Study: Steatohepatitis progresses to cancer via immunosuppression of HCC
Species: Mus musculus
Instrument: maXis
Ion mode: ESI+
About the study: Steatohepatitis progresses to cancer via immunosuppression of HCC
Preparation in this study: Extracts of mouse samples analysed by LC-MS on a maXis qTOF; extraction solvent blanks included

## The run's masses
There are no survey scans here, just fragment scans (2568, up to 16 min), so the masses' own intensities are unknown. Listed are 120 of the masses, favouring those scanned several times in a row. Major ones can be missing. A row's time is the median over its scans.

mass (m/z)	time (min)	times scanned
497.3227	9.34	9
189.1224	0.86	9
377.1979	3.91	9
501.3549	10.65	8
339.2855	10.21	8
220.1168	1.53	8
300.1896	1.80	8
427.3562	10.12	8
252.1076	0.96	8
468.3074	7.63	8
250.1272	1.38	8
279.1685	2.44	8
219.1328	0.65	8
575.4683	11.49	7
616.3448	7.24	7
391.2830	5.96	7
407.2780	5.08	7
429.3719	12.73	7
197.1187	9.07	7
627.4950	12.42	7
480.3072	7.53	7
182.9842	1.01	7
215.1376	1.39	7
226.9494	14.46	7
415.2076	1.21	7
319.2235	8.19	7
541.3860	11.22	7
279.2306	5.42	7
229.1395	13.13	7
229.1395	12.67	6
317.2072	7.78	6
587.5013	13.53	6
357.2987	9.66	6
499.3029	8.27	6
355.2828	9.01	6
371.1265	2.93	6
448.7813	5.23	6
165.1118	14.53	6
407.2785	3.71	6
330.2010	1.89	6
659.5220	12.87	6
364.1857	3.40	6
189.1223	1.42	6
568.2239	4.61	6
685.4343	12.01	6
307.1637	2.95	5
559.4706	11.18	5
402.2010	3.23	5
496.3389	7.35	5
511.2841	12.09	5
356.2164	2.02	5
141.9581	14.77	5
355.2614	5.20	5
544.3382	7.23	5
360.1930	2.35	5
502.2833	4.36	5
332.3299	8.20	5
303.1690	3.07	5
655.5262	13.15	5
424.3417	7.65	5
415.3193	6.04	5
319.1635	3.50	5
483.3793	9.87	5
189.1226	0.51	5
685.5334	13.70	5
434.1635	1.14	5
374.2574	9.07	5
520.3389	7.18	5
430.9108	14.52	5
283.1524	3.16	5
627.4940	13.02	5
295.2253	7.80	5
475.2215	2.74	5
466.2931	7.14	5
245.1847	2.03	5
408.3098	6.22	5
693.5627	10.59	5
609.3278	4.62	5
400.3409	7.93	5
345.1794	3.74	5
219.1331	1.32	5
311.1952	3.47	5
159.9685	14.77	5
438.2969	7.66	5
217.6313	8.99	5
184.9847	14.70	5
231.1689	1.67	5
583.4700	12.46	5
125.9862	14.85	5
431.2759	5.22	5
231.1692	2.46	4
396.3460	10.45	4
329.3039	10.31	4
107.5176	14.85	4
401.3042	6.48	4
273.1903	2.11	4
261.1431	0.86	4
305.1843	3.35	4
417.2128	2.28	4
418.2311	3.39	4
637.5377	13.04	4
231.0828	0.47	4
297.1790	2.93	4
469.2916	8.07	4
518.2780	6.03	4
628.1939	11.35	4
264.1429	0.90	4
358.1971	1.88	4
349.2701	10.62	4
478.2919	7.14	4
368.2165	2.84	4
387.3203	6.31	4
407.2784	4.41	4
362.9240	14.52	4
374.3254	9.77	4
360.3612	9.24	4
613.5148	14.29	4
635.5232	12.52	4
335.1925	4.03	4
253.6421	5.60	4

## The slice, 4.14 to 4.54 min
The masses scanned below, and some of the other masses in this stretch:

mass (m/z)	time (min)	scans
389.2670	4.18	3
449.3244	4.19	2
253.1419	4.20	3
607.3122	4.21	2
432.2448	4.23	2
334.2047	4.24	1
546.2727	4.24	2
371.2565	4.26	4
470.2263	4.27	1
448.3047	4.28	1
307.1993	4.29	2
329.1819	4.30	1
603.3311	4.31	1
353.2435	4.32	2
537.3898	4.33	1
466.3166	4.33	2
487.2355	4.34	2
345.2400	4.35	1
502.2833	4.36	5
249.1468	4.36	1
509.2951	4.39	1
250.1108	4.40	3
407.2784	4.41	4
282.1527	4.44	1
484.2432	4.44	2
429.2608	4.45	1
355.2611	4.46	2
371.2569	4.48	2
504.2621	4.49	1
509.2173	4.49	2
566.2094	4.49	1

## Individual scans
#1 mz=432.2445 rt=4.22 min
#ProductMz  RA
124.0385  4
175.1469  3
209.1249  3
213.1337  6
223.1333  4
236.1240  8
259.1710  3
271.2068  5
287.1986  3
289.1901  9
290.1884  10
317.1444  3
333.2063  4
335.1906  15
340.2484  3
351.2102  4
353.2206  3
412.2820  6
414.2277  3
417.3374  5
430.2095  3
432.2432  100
C21H35N3NaO5+; most likely C21H35N3O5 as [M+Na]+. No structure assigned. This ion alone may not settle the call. (p = 0.85).
Peaks: 124.0385 = C6H6NO2+; 175.1469 = C13H19+; 209.1249 = C9H18N2NaO2+; 223.1333 = C13H19O3+; 271.2068 = C19H27O+; 317.1444 = C15H22N2NaO4+; 333.2063 = C20H29O4+ (loss of CH6N3NaO); 335.1906 = C16H28N2NaO4+ (loss of C5H7NO); 340.2484 = C19H34NO4+ (loss of C2HN2NaO); 353.2206 = C20H30N2NaO2+ (loss of CH5NO3); 432.2432 = precursor

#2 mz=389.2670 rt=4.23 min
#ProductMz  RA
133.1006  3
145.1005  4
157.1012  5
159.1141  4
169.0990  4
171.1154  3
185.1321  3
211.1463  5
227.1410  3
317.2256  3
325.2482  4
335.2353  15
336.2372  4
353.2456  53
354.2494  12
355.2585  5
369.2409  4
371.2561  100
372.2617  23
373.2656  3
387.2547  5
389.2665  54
Composition C24H37O4+; not identified further. (p = 1.00).
Peaks: 157.1012 = C12H13+; 211.1463 = C16H19+; 335.2353 = C24H31O+ (loss of 3 H2O); 353.2456 = C24H33O2+ (loss of 2 H2O); 371.2561 = C24H35O3+ (loss of H2O); 389.2665 = precursor

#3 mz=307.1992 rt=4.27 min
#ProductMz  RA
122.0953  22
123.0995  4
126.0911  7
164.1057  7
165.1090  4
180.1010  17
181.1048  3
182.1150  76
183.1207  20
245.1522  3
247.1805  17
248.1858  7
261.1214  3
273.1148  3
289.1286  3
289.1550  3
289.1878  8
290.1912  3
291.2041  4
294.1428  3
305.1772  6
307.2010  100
C17H27N2O3+; most likely C17H26N2O3 as [M+H]+. No structure assigned.

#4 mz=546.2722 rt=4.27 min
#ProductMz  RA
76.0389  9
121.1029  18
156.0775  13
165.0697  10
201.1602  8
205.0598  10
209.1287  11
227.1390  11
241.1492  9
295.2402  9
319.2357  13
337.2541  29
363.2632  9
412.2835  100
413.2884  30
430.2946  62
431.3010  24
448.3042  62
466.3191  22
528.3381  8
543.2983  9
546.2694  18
C26H44NO9S+; most likely C26H43NO9S as [M+H]+. No structure assigned. (p = 0.81).
Ranked candidates for C26H43NO9S [M+H]+: CC(CCC(=O)NCC(=O)O)C1CCC2C3C(OS(=O)(=O)O)CC4CC(O)CCC4(C)C3CC(O)C12C, p=19%; CC(CCC(=O)NCC(=O)O)C1CCC2C3C(O)CC4CC(OS(=O)(=O)O)CCC4(C)C3CC(O)C12C, p=12%; Cholane glycine derivative, CC(CCC(=O)NCC(=O)O)C1CCC2C3C(O)CC4CC(O)CCC4(C)C3CC(OS(=O)(=O)O)C12C, p=5%; none of these, p=64%
Peaks: 76.0389 = C2H6NO2+; 165.0697 = C13H9+; 295.2402 = C22H31+; 412.2835 = C23H42NO3S+; 430.2946 = C23H44NO4S+; 448.3042 = C26H42NO5+ (loss of H2O4S); 546.2694 = precursor

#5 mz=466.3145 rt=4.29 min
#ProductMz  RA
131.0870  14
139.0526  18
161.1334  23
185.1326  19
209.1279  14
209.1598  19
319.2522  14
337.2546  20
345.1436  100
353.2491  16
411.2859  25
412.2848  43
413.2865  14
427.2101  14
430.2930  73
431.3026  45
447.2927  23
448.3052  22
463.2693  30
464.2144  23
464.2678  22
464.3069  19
Best ion formula, uncertain: C26H44NO6+.

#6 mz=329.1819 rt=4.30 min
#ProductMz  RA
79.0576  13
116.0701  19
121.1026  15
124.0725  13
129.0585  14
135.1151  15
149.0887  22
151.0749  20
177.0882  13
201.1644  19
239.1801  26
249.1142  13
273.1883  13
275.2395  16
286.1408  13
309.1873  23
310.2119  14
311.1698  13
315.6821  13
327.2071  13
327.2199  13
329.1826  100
Elutes with scan 3, and together they fit one molecule, C17H26N2O3, as [M+H]+ there and [M+Na]+ here. The ion is then C17H26N2NaO3+.

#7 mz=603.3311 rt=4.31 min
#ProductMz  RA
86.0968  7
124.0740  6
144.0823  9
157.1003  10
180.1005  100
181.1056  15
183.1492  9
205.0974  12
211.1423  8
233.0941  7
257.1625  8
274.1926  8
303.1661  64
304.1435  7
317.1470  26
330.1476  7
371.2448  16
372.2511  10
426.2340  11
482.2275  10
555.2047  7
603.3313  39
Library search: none. No formula scored well. By mass alone: 157.1003 C12H13+, 86.0968 C5H12N+.

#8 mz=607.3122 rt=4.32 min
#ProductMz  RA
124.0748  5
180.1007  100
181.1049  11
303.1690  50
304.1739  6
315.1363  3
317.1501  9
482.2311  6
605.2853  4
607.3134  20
C33H43N4O7+; most likely C33H42N4O7 as [M+H]+. No structure assigned. (p = 0.89). Likely class: Tetrapyrroles and derivatives.
Peaks: 124.0748 = C7H10NO+; 180.1007 = C10H14NO2+; 303.1690 = C17H23N2O3+; 482.2311 = C31H32NO4+; 607.3134 = precursor

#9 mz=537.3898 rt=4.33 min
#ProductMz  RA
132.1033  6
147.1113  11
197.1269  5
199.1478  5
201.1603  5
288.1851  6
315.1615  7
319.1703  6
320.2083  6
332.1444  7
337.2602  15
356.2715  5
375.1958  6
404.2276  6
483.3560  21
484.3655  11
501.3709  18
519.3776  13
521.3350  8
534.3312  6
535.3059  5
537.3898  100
Best ion formula, uncertain: C30H53N2O6+. (p = 0.59).
Peaks: 147.1113 = C6H15N2O2+; 197.1269 = C10H17N2O2+; 199.1478 = C15H19+; 201.1603 = C10H21N2O2+; 288.1851 = C22H24+•; 320.2083 = C18H28N2O3+•; 337.2602 = C20H35NO3+•; 356.2715 = C24H36O2+•; 483.3560 = C30H47N2O3+ (loss of 3 H2O); 501.3709 = C30H49N2O4+ (loss of 2 H2O); 519.3776 = C30H51N2O5+ (loss of H2O); 537.3898 = precursor

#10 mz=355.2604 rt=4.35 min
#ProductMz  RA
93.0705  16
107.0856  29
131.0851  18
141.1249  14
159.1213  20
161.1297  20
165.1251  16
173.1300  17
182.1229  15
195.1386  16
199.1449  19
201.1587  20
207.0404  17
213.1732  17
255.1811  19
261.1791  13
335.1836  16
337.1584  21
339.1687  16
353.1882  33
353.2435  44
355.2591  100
Best ion formula, uncertain: C24H35O2+. A better scan would help confirm this. Much of the strong signal is not assigned to this ion.

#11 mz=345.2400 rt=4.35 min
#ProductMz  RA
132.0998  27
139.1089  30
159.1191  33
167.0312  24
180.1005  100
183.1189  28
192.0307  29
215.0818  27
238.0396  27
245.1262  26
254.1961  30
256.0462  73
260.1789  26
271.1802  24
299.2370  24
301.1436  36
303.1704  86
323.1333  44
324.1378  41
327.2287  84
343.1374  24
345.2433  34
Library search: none. No formula scored well. Neutral losses: H2O to 327.2287.

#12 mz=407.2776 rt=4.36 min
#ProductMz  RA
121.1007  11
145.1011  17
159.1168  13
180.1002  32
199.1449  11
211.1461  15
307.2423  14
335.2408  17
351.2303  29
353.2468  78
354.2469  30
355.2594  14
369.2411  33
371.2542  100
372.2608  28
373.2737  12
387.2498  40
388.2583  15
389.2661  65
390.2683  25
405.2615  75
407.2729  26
Composition C24H39O5+; not identified further.

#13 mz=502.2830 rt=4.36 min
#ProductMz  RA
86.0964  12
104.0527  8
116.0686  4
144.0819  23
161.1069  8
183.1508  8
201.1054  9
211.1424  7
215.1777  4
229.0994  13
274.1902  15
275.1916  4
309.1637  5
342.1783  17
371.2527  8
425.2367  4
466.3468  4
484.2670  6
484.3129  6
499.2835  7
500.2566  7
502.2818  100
Best ion formula, uncertain: C26H40N5O3S+. (p = 0.64).
Ranked candidates for C26H39N5O3S [M+H]+: CCC(C)C(NC(=O)C1CCCN1C(=O)C(N)CCSC)C(=O)NCCc1c[nH]c2ccccc12 (in silico), p=11%; none of these, p=89%
Peaks: 86.0964 = C5H12N+; 104.0527 = C4H10NS+; 161.1069 = C10H13N2+; 201.1054 = C9H17N2OS+; 211.1424 = C11H19N2O2+; 215.1777 = C16H23+; 274.1902 = C16H24N3O+; 342.1783 = C19H24N3O3+; 371.2527 = C23H35N2S+; 425.2367 = C24H33N4OS+ (loss of C2H7NO2); 502.2818 = precursor

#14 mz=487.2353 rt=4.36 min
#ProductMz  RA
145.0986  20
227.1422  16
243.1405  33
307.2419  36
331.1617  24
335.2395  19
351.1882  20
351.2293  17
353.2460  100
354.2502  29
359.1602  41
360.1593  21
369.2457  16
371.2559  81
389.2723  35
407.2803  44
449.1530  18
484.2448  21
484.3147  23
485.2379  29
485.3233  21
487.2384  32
Best ion formula, uncertain: C24H39O8S+. A better scan would help confirm this. Much of the strong signal is not assigned to this ion.

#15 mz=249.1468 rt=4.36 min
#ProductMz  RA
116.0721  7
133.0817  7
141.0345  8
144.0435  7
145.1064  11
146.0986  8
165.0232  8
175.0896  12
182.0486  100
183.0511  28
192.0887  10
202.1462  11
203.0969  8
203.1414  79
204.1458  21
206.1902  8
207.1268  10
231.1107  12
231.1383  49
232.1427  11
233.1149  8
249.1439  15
Composition C15H21O3+; not identified further. Much of the strong signal is not assigned to this ion.

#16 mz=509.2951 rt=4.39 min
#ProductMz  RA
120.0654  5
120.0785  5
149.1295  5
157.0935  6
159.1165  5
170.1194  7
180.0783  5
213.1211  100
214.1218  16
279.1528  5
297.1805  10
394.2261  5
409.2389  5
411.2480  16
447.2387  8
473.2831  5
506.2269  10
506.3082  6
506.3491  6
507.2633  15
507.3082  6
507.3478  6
Best ion formula, uncertain: C25H41N4O7+. (p = 0.59).
Peaks: 120.0654 = C4H10NO3+; 159.1165 = C12H15+; 213.1211 = C10H17N2O3+; 279.1528 = C11H23N2O6+; 297.1805 = C15H25N2O4+; 411.2480 = C21H35N2O6+ (loss of C4H6N2O)

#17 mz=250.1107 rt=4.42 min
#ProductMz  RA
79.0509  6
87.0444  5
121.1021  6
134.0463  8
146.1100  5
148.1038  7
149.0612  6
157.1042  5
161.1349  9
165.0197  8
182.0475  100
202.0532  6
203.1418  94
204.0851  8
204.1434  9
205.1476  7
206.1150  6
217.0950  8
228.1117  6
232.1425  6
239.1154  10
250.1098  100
[M+H]+ of C11H15N5S; best candidate, uncertain: N-(3-methylbut-2-enyl)-2-methylsulfanyl-7H-purin-6-amine, CSc1nc(NCC=C(C)C)c2[nH]cnc2n1. A better scan would help confirm this. (p = 0.54).
Ranked candidates for C11H15N5S [M+H]+: N-(3-methylbut-2-enyl)-2-methylsulfanyl-7H-purin-6-amine, CSc1nc(NCC=C(C)C)c2[nH]cnc2n1, p=54%; none of these, p=46%
Peaks: 134.0463 = C5H4N5+; 182.0475 = C6H8N5S+ (loss of C5H8); 250.1098 = precursor

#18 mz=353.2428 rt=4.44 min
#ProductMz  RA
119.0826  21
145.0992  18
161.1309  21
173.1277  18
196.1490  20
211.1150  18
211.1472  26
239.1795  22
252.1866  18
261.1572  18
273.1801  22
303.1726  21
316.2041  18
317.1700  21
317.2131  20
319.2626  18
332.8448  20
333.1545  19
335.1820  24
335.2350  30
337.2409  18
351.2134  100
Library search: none. No formula scored well.

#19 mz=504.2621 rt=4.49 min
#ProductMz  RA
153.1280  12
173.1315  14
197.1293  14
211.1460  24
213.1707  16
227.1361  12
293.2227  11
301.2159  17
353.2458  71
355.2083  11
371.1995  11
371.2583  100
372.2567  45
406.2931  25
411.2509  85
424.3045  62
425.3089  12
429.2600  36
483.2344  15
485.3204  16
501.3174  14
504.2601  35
Best ion formula, uncertain: C24H42NO8S+. A better scan would help confirm this.

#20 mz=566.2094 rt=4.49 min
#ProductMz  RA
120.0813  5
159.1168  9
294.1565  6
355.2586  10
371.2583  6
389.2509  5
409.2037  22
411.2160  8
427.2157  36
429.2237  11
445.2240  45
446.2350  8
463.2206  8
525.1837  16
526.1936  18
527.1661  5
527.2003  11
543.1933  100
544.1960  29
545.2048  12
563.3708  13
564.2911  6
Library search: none. No formula scored well. By mass alone: 159.1168 C12H15+, 120.0813 C8H10N+.

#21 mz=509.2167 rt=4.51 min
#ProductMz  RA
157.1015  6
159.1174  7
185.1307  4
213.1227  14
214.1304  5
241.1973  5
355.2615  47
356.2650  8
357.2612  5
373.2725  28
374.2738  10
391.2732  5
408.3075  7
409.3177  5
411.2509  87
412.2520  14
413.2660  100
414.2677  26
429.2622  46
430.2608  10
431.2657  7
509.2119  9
Best ion formula, uncertain: C24H38NaO8S+. (p = 0.64).
Ranked candidates for C24H38O8S [M+Na]+: CC(CCC(=O)O)C1CCC2C3C(OS(=O)(=O)O)CC4CC(=O)CCC4(C)C3CC(O)C12C, p=35%; none of these, p=65%
Peaks: 157.1015 = C12H13+; 159.1174 = C12H15+; 213.1227 = C13H18NaO+; 241.1973 = C15H29S+; 355.2615 = C22H36NaO2+; 373.2725 = C22H38NaO3+; 411.2509 = C24H36NaO4+ (loss of H2O4S); 413.2660 = C24H38NaO4+ (loss of O4S); 429.2622 = C24H38NaO5+ (loss of SO3); 509.2119 = precursor

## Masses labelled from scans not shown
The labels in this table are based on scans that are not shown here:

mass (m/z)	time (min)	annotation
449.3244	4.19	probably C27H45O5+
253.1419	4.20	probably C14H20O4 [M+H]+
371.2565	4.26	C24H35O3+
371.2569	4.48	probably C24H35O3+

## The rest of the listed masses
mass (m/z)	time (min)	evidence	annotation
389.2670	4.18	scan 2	C24H37O4+
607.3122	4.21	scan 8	probably C33H42N4O7 [M+H]+
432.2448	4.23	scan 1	probably C21H35N3O5 [M+Na]+
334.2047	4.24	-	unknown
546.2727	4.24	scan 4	probably C26H43NO9S [M+H]+
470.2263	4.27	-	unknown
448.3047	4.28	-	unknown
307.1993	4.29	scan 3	probably C17H26N2O3 [M+H]+
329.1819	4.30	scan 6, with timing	probably [M+Na]+ of the molecule that gives 307.1993 (C17H26N2O3)
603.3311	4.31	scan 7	unknown
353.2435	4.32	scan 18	unknown
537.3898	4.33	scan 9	tentatively C30H53N2O6+
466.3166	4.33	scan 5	tentatively C26H44NO6+
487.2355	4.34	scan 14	tentatively C24H39O8S+ (the spectrum may be mixed)
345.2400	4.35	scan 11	unknown
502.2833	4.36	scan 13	tentatively C26H40N5O3S+
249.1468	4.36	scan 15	probably C15H21O3+ (the spectrum may be mixed)
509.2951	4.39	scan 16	tentatively C25H41N4O7+
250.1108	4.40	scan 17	tentatively N-(3-methylbut-2-enyl)-2-methylsulfanyl-7H-purin-6-amine, C11H15N5S [M+H]+
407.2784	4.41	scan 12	probably C24H39O5+
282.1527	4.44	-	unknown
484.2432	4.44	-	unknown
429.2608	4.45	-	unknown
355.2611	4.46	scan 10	tentatively C24H35O2+ (the spectrum may be mixed)
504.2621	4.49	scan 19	tentatively C24H42NO8S+
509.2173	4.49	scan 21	tentatively C24H38NaO8S+
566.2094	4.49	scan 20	unknown

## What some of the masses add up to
- At 4.29 min, 2 masses probably come from one molecule, C17H26N2O3: 307.1993 [M+H]+ and 329.1819 [M+Na]+.